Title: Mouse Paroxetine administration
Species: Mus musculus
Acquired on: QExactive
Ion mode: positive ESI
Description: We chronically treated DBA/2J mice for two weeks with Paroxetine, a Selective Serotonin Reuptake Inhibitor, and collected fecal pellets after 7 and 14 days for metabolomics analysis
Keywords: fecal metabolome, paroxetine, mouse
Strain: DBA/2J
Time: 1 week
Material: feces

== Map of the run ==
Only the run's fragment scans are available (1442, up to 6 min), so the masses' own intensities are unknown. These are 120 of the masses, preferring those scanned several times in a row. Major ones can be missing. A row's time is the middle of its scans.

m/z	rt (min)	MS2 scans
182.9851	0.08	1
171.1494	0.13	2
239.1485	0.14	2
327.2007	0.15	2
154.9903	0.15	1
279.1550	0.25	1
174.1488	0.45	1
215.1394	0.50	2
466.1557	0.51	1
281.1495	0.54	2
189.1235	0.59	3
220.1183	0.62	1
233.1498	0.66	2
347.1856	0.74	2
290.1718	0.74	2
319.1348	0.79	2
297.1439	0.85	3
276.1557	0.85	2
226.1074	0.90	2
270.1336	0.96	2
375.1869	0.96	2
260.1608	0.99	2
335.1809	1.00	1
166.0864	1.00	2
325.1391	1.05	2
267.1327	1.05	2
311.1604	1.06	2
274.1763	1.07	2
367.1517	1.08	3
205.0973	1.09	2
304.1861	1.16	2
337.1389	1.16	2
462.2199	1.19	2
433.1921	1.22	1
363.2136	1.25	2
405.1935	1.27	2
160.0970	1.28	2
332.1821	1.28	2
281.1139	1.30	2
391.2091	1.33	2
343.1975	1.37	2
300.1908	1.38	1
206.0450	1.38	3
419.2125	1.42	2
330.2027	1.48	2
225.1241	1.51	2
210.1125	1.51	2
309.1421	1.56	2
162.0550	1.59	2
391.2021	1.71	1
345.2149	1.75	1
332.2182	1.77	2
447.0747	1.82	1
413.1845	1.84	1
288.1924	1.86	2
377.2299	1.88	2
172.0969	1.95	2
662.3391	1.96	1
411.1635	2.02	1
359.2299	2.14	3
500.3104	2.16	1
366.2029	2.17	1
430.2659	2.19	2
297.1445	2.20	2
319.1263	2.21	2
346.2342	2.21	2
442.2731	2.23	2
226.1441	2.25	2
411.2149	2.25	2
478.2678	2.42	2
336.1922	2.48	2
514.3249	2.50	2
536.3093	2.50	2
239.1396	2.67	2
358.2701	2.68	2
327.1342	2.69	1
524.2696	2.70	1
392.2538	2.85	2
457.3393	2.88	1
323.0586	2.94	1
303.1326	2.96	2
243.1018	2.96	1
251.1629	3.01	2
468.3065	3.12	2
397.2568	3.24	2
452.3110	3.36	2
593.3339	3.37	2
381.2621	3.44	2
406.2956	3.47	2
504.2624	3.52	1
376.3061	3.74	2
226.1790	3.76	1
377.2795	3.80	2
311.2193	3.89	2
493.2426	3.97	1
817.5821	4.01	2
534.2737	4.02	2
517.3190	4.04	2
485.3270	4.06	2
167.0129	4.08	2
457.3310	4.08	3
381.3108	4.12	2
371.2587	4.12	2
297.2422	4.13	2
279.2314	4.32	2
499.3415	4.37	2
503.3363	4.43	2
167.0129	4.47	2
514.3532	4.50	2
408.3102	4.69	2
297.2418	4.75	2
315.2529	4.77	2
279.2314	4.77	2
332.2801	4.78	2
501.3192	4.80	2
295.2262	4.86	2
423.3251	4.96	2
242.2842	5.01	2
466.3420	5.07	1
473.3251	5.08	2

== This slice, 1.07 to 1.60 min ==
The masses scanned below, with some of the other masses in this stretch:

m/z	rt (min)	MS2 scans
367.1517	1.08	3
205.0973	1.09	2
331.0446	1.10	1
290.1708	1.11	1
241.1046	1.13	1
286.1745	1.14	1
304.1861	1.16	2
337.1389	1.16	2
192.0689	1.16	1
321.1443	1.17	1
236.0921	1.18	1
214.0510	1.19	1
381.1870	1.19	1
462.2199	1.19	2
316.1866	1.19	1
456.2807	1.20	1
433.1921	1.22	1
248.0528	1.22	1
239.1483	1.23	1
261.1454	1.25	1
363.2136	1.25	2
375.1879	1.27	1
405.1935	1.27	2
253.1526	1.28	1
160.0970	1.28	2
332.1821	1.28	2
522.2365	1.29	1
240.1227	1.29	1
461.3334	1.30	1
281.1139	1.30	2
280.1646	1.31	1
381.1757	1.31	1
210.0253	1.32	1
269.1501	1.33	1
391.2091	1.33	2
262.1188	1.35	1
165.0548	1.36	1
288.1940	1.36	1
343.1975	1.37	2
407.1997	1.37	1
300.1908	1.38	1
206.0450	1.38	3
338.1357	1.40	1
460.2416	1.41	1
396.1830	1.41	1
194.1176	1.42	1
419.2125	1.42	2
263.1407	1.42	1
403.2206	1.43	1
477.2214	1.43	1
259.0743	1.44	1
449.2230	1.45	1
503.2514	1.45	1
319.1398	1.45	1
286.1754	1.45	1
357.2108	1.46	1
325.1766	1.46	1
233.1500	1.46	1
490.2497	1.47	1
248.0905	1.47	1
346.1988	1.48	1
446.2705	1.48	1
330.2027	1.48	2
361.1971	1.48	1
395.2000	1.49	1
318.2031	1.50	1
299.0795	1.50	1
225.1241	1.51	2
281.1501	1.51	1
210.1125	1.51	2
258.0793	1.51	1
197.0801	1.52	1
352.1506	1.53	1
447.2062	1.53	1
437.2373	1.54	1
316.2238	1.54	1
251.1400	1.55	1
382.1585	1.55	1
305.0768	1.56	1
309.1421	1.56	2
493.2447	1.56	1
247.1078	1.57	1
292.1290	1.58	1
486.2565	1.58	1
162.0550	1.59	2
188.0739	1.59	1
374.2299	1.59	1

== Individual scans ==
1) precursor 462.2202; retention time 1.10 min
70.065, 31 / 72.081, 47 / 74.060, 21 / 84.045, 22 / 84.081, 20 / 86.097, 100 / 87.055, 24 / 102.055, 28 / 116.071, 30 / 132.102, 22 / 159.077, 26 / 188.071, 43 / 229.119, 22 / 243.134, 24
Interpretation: Low-mass fragments fit 116.071 C5H10NO2+, 102.055 C4H8NO2+, 87.055 C3H7N2O+, 86.097 C5H12N+, 84.081 C5H10N+, 84.045 C4H6NO+, 74.060 C3H8NO+, 72.081 C4H10N+, 70.065 C4H8N+. Possible markers: 86.097 (leucine or isoleucine immonium), 84.081 (lysine or pipecolate immonium), 84.045 (glutamate or glutamine fragment).

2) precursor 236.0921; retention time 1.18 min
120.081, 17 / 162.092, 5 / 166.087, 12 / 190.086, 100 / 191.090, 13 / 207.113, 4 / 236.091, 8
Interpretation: C12H14NO4+; most likely C12H13NO4 as [M+H]+. No structure assigned. (p = 0.97). Likely class: Carboxylic acids and derivatives.
Annotated peaks:
120.081: C8H10N+
162.092: C10H12NO+ (loss of C2H2O3)
166.087: C9H12NO2+ (loss of C3H2O2)
190.086: C11H12NO2+ (loss of CH2O2)
236.091: precursor

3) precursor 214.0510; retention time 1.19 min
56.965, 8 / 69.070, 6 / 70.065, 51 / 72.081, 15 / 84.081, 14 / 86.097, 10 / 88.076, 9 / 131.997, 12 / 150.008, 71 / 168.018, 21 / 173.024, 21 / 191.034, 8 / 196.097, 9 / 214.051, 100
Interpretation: Best ion formula, uncertain: C7H13NNaO3S+.

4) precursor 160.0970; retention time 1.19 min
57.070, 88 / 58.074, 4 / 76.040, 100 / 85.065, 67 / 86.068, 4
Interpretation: The ion is C7H14NO3+. (p = 1.00). Likely class: Carboxylic acids and derivatives.
Annotated peaks:
57.070: C4H9+
76.040: C2H6NO2+ (loss of C5H8O)
85.065: C5H9O+ (loss of C2H5NO2)

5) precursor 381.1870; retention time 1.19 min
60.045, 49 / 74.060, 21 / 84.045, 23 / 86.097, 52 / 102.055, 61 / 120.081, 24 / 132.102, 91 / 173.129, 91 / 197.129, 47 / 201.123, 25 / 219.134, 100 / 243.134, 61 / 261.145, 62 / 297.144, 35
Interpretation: C15H29N2O9+; most likely C15H28N2O9 as [M+H]+. No structure assigned. (p = 0.97). Likely class: Carboxylic acids and derivatives.
Annotated peaks:
60.045: C2H6NO+
74.060: C3H8NO+
84.045: C4H6NO+
86.097: C5H12N+
102.055: C4H8NO2+
120.081: C8H10N+
132.102: C6H14NO2+
173.129: C8H17N2O2+
197.129: C10H17N2O2+
201.123: C9H17N2O3+
219.134: C9H19N2O4+
243.134: C11H19N2O4+
261.145: C11H21N2O5+
297.144: C14H21N2O5+

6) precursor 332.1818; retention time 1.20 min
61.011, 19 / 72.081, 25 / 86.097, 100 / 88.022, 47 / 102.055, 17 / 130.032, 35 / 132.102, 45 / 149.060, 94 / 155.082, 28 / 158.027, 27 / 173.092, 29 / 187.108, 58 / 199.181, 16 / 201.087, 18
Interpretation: C14H26N3O6+; most likely C14H25N3O6 as [M+H]+. No structure assigned. (p = 0.96).
Annotated peaks:
72.081: C4H10N+
86.097: C5H12N+
102.055: C4H8NO2+
132.102: C6H14NO2+
149.060: C9H9O2+
155.082: C7H11N2O2+
173.092: C7H13N2O3+
187.108: C8H15N2O3+
199.181: C11H23N2O+
201.087: C8H13N2O4+

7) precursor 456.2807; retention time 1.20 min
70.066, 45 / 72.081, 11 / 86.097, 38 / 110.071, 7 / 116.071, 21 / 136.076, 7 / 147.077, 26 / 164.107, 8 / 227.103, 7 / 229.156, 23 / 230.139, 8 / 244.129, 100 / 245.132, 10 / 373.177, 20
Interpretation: C21H38N5O6+; most likely C21H37N5O6 as [M+H]+. No structure assigned. (p = 0.98).
Annotated peaks:
70.066: C4H8N+
72.081: C4H10N+
86.097: C5H12N+
110.071: C5H8N3+
116.071: C5H10NO2+
136.076: C8H10NO+
147.077: C5H11N2O3+
164.107: C10H14NO+
227.103: C10H15N2O4+
229.156: C11H21N2O3+
244.129: C10H18N3O4+

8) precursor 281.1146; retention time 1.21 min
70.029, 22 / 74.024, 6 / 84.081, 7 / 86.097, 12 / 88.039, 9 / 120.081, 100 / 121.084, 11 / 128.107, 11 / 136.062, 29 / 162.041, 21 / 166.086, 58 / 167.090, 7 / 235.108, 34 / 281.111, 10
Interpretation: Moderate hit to Asp-Phe, NC(CC(=O)O)C(O)=NC(Cc1ccccc1)C(=O)O; C13H16N2O5 as [M+H]+. The formula is firmer than the structure.
Annotated peaks:
70.029: C3H4NO+
88.039: C3H6NO2+
120.081: C8H10N+
166.086: C9H12NO2+
235.108: C12H15N2O3+ (loss of CH2O2)
281.111: precursor

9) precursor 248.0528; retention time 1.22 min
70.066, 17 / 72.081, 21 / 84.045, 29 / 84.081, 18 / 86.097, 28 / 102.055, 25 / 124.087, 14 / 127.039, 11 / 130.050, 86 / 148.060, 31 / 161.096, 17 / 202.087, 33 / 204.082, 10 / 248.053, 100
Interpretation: Low-mass fragments fit 130.050 C5H8NO3+, 102.055 C4H8NO2+, 84.045 C4H6NO+, 70.066 C4H8N+. Possible markers: 84.045 (glutamate or glutamine fragment), 70.066 (proline immonium).

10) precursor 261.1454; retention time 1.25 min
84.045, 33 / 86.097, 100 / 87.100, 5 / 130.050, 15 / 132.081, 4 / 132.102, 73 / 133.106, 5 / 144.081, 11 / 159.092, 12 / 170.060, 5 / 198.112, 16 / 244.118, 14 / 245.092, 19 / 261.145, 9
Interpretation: [M+H]+ of gamma-Glutamylleucine (C11H20N2O5); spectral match. CC(C)CC(N=C(O)CCC(N)C(=O)O)C(=O)O Regioisomers cannot be ruled out by MS2. Class: Organic acids and derivatives > Carboxylic acids and derivatives.
Annotated peaks:
84.045: C4H6NO+
86.097: C5H12N+
130.050: C5H8NO3+
132.102: C6H14NO2+
198.112: C10H16NO3+ (loss of CH5NO2)
244.118: C11H18NO5+ (loss of NH3)
261.145: precursor

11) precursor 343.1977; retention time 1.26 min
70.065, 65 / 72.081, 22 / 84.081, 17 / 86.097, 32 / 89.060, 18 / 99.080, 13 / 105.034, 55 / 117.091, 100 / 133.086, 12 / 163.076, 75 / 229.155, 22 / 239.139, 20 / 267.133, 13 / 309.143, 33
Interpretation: C15H27N4O5+; most likely C15H26N4O5 as [M+H]+. No structure assigned. (p = 0.93).
Annotated peaks:
70.065: C4H8N+
72.081: C4H10N+
84.081: C5H10N+
86.097: C5H12N+
89.060: C4H9O2+
99.080: C6H11O+
105.034: C7H5O+
117.091: C6H13O2+
133.086: C6H13O3+
163.076: C10H11O2+
229.155: C11H21N2O3+
239.139: C12H19N2O3+
267.133: C13H19N2O4+ (loss of C2H8N2O)

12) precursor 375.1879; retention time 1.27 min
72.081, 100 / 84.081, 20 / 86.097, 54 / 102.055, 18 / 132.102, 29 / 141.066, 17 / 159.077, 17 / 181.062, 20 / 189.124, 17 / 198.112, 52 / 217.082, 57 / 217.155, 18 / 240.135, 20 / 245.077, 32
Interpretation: C15H27N4O7+; most likely C15H26N4O7 as [M+H]+. No structure assigned. (p = 0.90). Likely class: Polypeptides.
Annotated peaks:
72.081: C4H10N+
84.081: C5H10N+
86.097: C5H12N+
102.055: C4H8NO2+
132.102: C6H14NO2+
141.066: C6H9N2O2+
159.077: C6H11N2O3+
189.124: C8H17N2O3+
198.112: C10H16NO3+
217.082: C8H13N2O5+
217.155: C10H21N2O3+
240.135: C11H18N3O3+
245.077: C9H13N2O6+

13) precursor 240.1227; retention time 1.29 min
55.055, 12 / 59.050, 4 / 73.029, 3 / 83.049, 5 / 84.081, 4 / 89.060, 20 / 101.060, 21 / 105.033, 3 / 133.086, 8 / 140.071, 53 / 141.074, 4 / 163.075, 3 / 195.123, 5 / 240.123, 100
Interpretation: The ion is C12H18NO4+. (p = 0.94).
Annotated peaks:
55.055: C4H7+
59.050: C3H7O+
73.029: C3H5O2+
83.049: C5H7O+
84.081: C5H10N+
89.060: C4H9O2+
101.060: C5H9O2+
105.033: C7H5O+
133.086: C6H13O3+
140.071: C7H10NO2+
163.075: C10H11O2+ (loss of C2H7NO2)
240.123: precursor

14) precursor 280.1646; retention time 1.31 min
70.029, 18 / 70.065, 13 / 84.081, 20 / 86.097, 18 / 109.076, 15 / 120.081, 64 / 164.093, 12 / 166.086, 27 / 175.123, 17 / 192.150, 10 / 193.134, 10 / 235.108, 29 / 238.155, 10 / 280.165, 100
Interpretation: Best ion formula, uncertain: C14H22N3O3+. A better scan would help confirm this. (p = 0.83).
Annotated peaks:
70.029: C3H4NO+
70.065: C4H8N+
84.081: C5H10N+
86.097: C5H12N+
109.076: C6H9N2+
120.081: C8H10N+
166.086: C9H12NO2+
175.123: C11H15N2+
192.150: C11H18N3+ (loss of C3H4O3)
193.134: C11H17N2O+ (loss of C3H5NO2)
235.108: C12H15N2O3+ (loss of C2H7N)
238.155: C12H20N3O2+ (loss of C2H2O)
280.165: precursor

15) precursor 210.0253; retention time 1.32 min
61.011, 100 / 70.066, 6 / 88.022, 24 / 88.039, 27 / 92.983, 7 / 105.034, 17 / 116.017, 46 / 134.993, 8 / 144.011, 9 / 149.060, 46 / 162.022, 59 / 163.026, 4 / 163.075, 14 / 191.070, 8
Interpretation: Best ion formula, uncertain: C6H12NO3S2+. (p = 0.53).
Annotated peaks:
61.011: C2H5S+
70.066: C4H8N+
88.022: C3H6NS+
88.039: C3H6NO2+
92.983: C2H5S2+
116.017: C4H6NOS+ (loss of C2H6O2S)
134.993: C4H7OS2+ (loss of C2H5NO2)
144.011: C5H6NO2S+
162.022: C5H8NO3S+ (loss of CH4S)

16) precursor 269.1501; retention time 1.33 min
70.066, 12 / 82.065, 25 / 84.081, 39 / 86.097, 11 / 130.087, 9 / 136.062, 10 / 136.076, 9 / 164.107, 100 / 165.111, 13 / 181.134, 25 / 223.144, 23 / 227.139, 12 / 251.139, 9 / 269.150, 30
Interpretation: The ion is C13H21N2O4+. (p = 1.00). Likely class: Carboxylic acids and derivatives.
Annotated peaks:
70.066: C4H8N+
82.065: C5H8N+
84.081: C5H10N+
86.097: C5H12N+
130.087: C6H12NO2+
136.076: C8H10NO+
164.107: C10H14NO+
181.134: C10H17N2O+ (loss of C3H4O3)
223.144: C12H19N2O2+ (loss of CH2O2)
227.139: C11H19N2O3+ (loss of C2H2O)
251.139: C13H19N2O3+ (loss of H2O)
269.150: precursor

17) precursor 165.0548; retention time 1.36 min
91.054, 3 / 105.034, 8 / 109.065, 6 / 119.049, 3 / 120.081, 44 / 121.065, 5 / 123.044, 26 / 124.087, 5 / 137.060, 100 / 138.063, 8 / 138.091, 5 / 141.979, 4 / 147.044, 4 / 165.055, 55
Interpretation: Mass differences fit CO to 137.060, C2H2O to 123.044. Low-mass fragments fit 109.065 C7H9O+.

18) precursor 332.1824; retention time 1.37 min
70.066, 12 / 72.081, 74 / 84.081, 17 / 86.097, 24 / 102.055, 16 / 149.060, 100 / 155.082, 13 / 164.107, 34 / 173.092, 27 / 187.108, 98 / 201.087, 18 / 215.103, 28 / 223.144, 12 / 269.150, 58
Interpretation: C14H26N3O6+; most likely C14H25N3O6 as [M+H]+. No structure assigned. (p = 0.92).
Annotated peaks:
70.066: C4H8N+
72.081: C4H10N+
84.081: C5H10N+
86.097: C5H12N+
102.055: C4H8NO2+
149.060: C9H9O2+
155.082: C7H11N2O2+
164.107: C10H14NO+
173.092: C7H13N2O3+
187.108: C8H15N2O3+
201.087: C8H13N2O4+
215.103: C9H15N2O4+
223.144: C12H19N2O2+
269.150: C13H21N2O4+ (loss of CH5NO2)

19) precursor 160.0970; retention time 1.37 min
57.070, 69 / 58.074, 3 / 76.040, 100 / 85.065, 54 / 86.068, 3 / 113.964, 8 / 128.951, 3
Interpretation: C7H14NO3+; most likely C7H13NO3 as [M+H]+. No structure assigned. (p = 0.96).
Possible structures for C7H13NO3 [M+H]+ (probability):
Gly-C5:0, CCCCC(=O)NCC(=O)O, p=20%
Isovalerylglycine, CC(C)CC(=O)NCC(=O)O, p=8%
something else, p=72%
Annotated peaks:
57.070: C4H9+
76.040: C2H6NO2+ (loss of C5H8O)
85.065: C5H9O+ (loss of C2H5NO2)

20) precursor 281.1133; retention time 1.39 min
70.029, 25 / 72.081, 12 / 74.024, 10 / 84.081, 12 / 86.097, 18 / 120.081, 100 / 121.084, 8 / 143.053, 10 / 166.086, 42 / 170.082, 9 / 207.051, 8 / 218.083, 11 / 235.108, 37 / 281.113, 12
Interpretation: Tentatively beta-aspartyl-phenylalanine, NC(CC(=O)NC(Cc1ccccc1)C(=O)O)C(=O)O (C13H16N2O5, [M+H]+). (p = 0.58).
Possible structures for C13H16N2O5 [M+H]+ (probability):
beta-aspartyl-phenylalanine, NC(CC(=O)NC(Cc1ccccc1)C(=O)O)C(=O)O, p=58%
Asp-Phe, NC(CC(=O)O)C(=O)NC(Cc1ccccc1)C(=O)O, p=5%
something else, p=37%
Annotated peaks:
70.029: C3H4NO+
72.081: C4H10N+
74.024: C2H4NO2+
84.081: C5H10N+
86.097: C5H12N+
120.081: C8H10N+
166.086: C9H12NO2+
170.082: C8H12NO3+
235.108: C12H15N2O3+ (loss of CH2O2)
281.113: precursor

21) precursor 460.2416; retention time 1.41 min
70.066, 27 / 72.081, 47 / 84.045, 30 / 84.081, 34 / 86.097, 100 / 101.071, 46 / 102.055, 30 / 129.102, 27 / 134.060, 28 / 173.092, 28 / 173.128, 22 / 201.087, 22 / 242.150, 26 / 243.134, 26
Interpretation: C19H34N5O8+; most likely C19H33N5O8 as [M+H]+. No structure assigned. (p = 0.91).
Annotated peaks:
70.066: C4H8N+
72.081: C4H10N+
84.045: C4H6NO+
84.081: C5H10N+
86.097: C5H12N+
101.071: C4H9N2O+
102.055: C4H8NO2+
129.102: C6H13N2O+
134.060: C8H8NO+
173.092: C7H13N2O3+
173.128: C8H17N2O2+
201.087: C8H13N2O4+
242.150: C11H20N3O3+
243.134: C11H19N2O4+

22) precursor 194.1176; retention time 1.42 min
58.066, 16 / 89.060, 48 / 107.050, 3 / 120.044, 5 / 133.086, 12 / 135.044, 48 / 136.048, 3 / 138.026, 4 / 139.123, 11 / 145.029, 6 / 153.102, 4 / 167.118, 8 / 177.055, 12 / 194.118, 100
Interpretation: The ion is C11H16NO2+. (p = 0.93).
Possible structures for C11H16NO2 [M]+ (probability):
(4-carboxyphenyl)methyl-trimethylazanium, C[N+](C)(C)Cc1ccc(C(=O)O)cc1, p=10%
something else, p=90%
Annotated peaks:
58.066: C3H8N+
107.050: C7H7O+ (loss of C4H9NO)
120.044: C7H6NO+ (loss of C4H10O)
135.044: C8H7O2+ (loss of C3H9N)
194.118: precursor

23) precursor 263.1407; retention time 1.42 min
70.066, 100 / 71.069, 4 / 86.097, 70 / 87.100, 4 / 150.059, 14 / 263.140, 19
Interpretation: The ion is C11H23N2O3S+. (p = 0.95). Likely class: Carboxylic acids and derivatives.
Annotated peaks:
70.066: C4H8N+
86.097: C5H12N+
150.059: C5H12NO2S+
263.140: precursor

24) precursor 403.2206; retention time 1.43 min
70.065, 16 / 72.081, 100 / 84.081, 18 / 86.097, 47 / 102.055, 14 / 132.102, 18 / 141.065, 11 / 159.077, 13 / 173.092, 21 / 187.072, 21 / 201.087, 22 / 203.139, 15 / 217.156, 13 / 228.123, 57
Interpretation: C17H31N4O7+; most likely C17H30N4O7 as [M+H]+. No structure assigned. A better scan would help confirm this. (p = 0.83).
Annotated peaks:
70.065: C4H8N+
72.081: C4H10N+
84.081: C5H10N+
86.097: C5H12N+
102.055: C4H8NO2+
132.102: C6H14NO2+
141.065: C6H9N2O2+
159.077: C6H11N2O3+
173.092: C7H13N2O3+
187.072: C7H11N2O4+
201.087: C8H13N2O4+
203.139: C9H19N2O3+
217.156: C10H21N2O3+
228.123: C11H18NO4+

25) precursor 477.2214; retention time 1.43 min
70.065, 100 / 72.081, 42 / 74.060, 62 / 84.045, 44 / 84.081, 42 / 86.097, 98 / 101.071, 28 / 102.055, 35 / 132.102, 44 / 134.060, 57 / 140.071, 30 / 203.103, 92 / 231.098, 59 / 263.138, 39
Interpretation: C19H33N4O10+; most likely C19H32N4O10 as [M+H]+. No structure assigned. (p = 0.95). Likely class: Polypeptides.
Annotated peaks:
70.065: C4H8N+
72.081: C4H10N+
74.060: C3H8NO+
84.045: C4H6NO+
84.081: C5H10N+
86.097: C5H12N+
101.071: C4H9N2O+
102.055: C4H8NO2+
132.102: C6H14NO2+
134.060: C8H8NO+
140.071: C7H10NO2+
203.103: C8H15N2O4+
231.098: C9H15N2O5+
263.138: C14H19N2O3+

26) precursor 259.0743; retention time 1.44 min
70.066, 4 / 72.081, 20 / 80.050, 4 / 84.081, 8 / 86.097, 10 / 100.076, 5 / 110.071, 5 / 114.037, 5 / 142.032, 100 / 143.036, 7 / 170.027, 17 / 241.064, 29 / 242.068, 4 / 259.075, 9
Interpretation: C10H15N2O4S+; most likely C10H14N2O4S as [M+H]+. No structure assigned. (p = 0.93). Likely class: Carboxylic acids and derivatives.
Annotated peaks:
72.081: C4H10N+
84.081: C5H10N+
86.097: C5H12N+
100.076: C5H10NO+
114.037: C5H8NS+
142.032: C6H8NOS+
170.027: C7H8NO2S+ (loss of C3H7NO2)
241.064: C10H13N2O3S+ (loss of H2O)
259.075: precursor

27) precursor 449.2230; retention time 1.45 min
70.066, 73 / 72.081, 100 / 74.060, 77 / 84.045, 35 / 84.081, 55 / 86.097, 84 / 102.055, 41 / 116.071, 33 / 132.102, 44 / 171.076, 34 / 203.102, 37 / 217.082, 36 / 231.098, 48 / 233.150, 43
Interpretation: Best ion formula, uncertain: C18H33N4O9+. (p = 0.56).
Annotated peaks:
70.066: C4H8N+
72.081: C4H10N+
74.060: C3H8NO+
84.045: C4H6NO+
84.081: C5H10N+
86.097: C5H12N+
102.055: C4H8NO2+
116.071: C5H10NO2+
132.102: C6H14NO2+
171.076: C7H11N2O3+
203.102: C8H15N2O4+
217.082: C8H13N2O5+
231.098: C9H15N2O5+
233.150: C10H21N2O4+

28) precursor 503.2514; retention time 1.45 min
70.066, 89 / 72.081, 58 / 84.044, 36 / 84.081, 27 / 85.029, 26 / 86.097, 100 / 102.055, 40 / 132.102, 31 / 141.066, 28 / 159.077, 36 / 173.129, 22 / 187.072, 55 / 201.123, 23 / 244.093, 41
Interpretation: Low-mass fragments fit 141.066 C6H9N2O2+, 102.055 C4H8NO2+, 86.097 C5H12N+, 85.029 C4H5O2+, 84.081 C5H10N+, 84.044 C4H6NO+, 72.081 C4H10N+, 70.066 C4H8N+. Possible markers: 86.097 (leucine or isoleucine immonium), 84.081 (lysine or pipecolate immonium), 84.044 (glutamate or glutamine fragment).

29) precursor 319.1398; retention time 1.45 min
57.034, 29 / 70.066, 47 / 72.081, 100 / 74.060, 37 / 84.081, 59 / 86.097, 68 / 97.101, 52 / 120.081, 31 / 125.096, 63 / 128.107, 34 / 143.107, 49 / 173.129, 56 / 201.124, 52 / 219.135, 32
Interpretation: C15H19N4O4+; most likely C15H18N4O4 as [M+H]+. No structure assigned. A better scan would help confirm this. (p = 0.84).
Possible structures for C15H18N4O4 [M+H]+ (probability):
NCC(=O)NC(Cc1c[nH]c2ccccc12)C(=O)NCC(=O)O, p=45%
something else, p=55%
Annotated peaks:
57.034: C3H5O+
70.066: C4H8N+
72.081: C4H10N+
74.060: C3H8NO+
84.081: C5H10N+
86.097: C5H12N+
97.101: C7H13+
120.081: C8H10N+
125.096: C8H13O+
128.107: C7H14NO+
143.107: C8H15O2+

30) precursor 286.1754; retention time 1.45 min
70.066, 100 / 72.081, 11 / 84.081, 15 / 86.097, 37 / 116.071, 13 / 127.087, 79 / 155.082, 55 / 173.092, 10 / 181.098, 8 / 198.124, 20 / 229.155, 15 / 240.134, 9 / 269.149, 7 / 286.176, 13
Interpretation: C13H24N3O4+; most likely C13H23N3O4 as [M+H]+. No structure assigned. (p = 0.96).
Possible structures for C13H23N3O4 [M+H]+ (probability):
Gly-Pro-Ile, CCC(C)C(NC(=O)C1CCCN1C(=O)CN)C(=O)O, p=15%
Gly-Pro-Leu, CC(C)CC(NC(=O)C1CCCN1C(=O)CN)C(=O)O, p=10%
something else, p=75%
Annotated peaks:
70.066: C4H8N+
72.081: C4H10N+
84.081: C5H10N+
86.097: C5H12N+
116.071: C5H10NO2+
127.087: C6H11N2O+
155.082: C7H11N2O2+
173.092: C7H13N2O3+
181.098: C9H13N2O2+
198.124: C9H16N3O2+ (loss of C4H8O2)
229.155: C11H21N2O3+ (loss of C2H3NO)
240.134: C11H18N3O3+ (loss of C2H6O)
269.149: C13H21N2O4+ (loss of NH3)
286.176: precursor

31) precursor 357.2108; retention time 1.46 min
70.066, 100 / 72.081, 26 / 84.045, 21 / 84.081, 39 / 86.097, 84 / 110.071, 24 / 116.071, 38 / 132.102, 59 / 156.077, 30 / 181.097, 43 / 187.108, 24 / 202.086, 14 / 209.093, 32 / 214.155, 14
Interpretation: Low-mass fragments fit 116.071 C5H10NO2+, 86.097 C5H12N+, 84.081 C5H10N+, 84.045 C4H6NO+, 72.081 C4H10N+, 70.066 C4H8N+. Possible markers: 84.081 (lysine or pipecolate immonium), 84.045 (glutamate or glutamine fragment), 70.066 (proline immonium).

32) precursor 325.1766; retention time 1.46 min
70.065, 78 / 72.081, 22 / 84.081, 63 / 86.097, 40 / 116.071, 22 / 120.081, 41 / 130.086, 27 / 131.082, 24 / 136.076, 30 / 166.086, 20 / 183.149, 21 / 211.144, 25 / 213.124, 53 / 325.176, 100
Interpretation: Best ion formula, uncertain: C16H25N2O5+. (p = 0.73).
Annotated peaks:
70.065: C4H8N+
72.081: C4H10N+
84.081: C5H10N+
86.097: C5H12N+
116.071: C5H10NO2+
120.081: C8H10N+
130.086: C6H12NO2+
131.082: C5H11N2O2+
136.076: C8H10NO+
166.086: C9H12NO2+
183.149: C10H19N2O+
211.144: C11H19N2O2+
213.124: C10H17N2O3+
325.176: precursor

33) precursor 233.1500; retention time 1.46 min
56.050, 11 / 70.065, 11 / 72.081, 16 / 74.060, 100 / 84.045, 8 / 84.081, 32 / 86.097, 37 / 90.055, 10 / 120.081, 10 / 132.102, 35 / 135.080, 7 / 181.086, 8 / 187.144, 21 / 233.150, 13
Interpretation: The ion is C10H21N2O4+. (p = 1.00).
Annotated peaks:
56.050: C3H6N+
70.065: C4H8N+
72.081: C4H10N+
74.060: C3H8NO+
84.045: C4H6NO+
84.081: C5H10N+
86.097: C5H12N+
90.055: C3H8NO2+
120.081: C8H10N+
132.102: C6H14NO2+
135.080: C9H11O+
187.144: C9H19N2O2+ (loss of CH2O2)
233.150: precursor

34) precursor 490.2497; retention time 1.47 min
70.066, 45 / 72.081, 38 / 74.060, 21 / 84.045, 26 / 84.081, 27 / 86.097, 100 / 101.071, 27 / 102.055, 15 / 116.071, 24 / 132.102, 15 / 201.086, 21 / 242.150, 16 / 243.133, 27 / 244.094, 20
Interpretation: Low-mass fragments fit 116.071 C5H10NO2+, 102.055 C4H8NO2+, 101.071 C4H9N2O+, 86.097 C5H12N+, 84.081 C5H10N+, 84.045 C4H6NO+, 74.060 C3H8NO+, 72.081 C4H10N+, 70.066 C4H8N+. Possible markers: 86.097 (leucine or isoleucine immonium), 84.081 (lysine or pipecolate immonium), 84.045 (glutamate or glutamine fragment).

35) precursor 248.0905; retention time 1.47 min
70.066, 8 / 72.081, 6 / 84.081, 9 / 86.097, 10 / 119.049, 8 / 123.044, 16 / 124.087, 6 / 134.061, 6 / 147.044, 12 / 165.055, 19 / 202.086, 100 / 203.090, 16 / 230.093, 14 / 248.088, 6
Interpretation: C13H14NO4+; most likely C13H13NO4 as [M+H]+. No structure assigned. (p = 0.84).
Possible structures for C13H13NO4 [M+H]+ (probability):
2-(but-2-ynoylamino)-3-(4-hydroxyphenyl)propanoic acid, CC#CC(=O)NC(Cc1ccc(O)cc1)C(=O)O, p=40%
something else, p=60%
Annotated peaks:
70.066: C4H8N+
84.081: C5H10N+
119.049: C8H7O+
123.044: C7H7O2+
134.061: C8H8NO+
147.044: C9H7O2+
165.055: C9H9O3+ (loss of C4H5NO)
202.086: C12H12NO2+ (loss of CH2O2)

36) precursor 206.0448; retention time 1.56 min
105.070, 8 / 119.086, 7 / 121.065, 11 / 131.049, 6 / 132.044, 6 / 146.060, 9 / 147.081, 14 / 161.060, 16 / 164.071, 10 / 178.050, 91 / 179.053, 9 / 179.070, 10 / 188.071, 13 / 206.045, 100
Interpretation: The ion is C10H8NO4+. (p = 1.00).
Possible structures for C10H7NO4 [M+H]+ (probability):
xanthurenic acid, O=C(O)c1cc(O)c2cccc(O)c2n1, p=26%
something else, p=74%
Annotated peaks:
131.049: C9H7O+ (loss of CHNO3)
132.044: C8H6NO+ (loss of C2H2O3)
178.050: C9H8NO3+ (loss of CO)
206.045: precursor

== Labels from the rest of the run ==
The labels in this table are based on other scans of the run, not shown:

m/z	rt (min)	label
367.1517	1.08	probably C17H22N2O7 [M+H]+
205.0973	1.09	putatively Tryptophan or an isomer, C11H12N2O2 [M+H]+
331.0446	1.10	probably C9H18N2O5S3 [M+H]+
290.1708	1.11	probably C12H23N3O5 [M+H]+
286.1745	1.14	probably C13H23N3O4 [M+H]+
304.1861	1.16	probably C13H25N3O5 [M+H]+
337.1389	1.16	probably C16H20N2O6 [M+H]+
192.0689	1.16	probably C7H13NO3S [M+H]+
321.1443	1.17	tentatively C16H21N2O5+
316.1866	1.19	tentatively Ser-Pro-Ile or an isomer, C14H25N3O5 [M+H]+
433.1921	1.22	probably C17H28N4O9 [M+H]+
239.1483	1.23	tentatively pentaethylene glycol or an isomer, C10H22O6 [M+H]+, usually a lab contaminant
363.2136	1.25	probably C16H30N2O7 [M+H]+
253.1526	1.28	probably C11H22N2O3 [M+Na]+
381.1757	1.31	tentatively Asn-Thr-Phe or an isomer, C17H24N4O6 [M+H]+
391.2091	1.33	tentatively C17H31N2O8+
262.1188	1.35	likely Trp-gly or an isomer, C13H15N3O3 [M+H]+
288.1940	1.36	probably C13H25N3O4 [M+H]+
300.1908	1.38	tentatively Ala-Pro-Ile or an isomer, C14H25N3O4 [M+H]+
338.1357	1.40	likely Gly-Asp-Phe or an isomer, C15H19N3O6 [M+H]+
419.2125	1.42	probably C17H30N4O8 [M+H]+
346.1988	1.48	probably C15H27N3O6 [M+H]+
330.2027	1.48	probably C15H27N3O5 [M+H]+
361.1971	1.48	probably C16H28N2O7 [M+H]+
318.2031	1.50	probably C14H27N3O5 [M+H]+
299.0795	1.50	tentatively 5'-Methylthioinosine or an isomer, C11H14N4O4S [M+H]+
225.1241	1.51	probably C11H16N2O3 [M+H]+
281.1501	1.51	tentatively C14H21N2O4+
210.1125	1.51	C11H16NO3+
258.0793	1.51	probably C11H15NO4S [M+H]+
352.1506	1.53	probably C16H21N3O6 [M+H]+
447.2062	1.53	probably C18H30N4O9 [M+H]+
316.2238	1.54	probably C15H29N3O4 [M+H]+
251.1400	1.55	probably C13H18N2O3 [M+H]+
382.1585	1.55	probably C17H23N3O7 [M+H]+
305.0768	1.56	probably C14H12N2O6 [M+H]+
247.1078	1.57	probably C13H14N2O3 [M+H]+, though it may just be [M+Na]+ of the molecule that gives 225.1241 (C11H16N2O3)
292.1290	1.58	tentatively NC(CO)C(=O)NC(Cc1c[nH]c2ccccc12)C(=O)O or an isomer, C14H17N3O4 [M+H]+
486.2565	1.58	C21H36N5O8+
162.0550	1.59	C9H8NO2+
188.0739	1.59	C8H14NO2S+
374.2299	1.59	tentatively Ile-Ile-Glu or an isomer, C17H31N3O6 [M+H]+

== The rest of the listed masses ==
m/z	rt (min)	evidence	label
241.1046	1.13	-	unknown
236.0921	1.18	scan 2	probably C12H13NO4 [M+H]+
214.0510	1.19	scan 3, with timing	probably [M+Na]+ of the molecule that gives 192.0689 (C7H13NO3S)
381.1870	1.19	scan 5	probably C15H28N2O9 [M+H]+
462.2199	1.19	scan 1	unknown
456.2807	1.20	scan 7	probably C21H37N5O6 [M+H]+
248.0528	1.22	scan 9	unknown
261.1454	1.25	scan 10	putatively gamma-Glutamylleucine or an isomer, C11H20N2O5 [M+H]+
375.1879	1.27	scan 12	probably C15H26N4O7 [M+H]+
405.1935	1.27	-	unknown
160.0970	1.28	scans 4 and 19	probably C7H13NO3 [M+H]+
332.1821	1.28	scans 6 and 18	probably C14H25N3O6 [M+H]+
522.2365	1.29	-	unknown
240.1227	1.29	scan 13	C12H18NO4+
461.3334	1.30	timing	probably [2M+H]+ of the molecule that gives 253.1526 (C11H22N2O3)
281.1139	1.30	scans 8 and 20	tentatively Asp-Phe or an isomer, C13H16N2O5 [M+H]+
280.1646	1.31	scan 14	tentatively C14H22N3O3+
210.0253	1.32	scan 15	tentatively C6H12NO3S2+
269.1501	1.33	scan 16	C13H21N2O4+
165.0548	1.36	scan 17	unknown
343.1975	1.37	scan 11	probably C15H26N4O5 [M+H]+
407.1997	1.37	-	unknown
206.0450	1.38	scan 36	C10H8NO4+
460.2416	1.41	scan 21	probably C19H33N5O8 [M+H]+
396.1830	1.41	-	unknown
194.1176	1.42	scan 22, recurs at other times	C11H16NO2+ (perhaps background, or a peak's tail)
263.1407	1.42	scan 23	C11H23N2O3S+
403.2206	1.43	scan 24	probably C17H30N4O7 [M+H]+
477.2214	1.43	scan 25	probably C19H32N4O10 [M+H]+
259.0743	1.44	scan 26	probably C10H14N2O4S [M+H]+
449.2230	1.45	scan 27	tentatively C18H33N4O9+
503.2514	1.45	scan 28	unknown
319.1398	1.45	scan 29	probably C15H18N4O4 [M+H]+
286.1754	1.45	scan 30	probably C13H23N3O4 [M+H]+
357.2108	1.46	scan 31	unknown
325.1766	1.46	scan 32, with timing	probably [M+H-2H2O]+ of the molecule that gives 361.1971 (C16H28N2O7)
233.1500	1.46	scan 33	C10H21N2O4+
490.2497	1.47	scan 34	unknown
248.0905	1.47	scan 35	probably C13H13NO4 [M+H]+
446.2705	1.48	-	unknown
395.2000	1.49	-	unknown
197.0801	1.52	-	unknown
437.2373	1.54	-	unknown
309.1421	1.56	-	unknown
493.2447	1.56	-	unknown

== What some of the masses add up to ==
- At 1.16 min, 2 masses probably come from one molecule, C7H13NO3S: 192.0689 [M+H]+ and 214.0510 [M+Na]+.
- At 1.28 min, 2 masses probably come from one molecule, C11H22N2O3: 253.1526 [M+Na]+ and 461.3334 [2M+H]+.
- At 1.48 min, 2 masses probably come from one molecule, C16H28N2O7: 361.1971 [M+H]+ and 325.1766 [M+H-2H2O]+.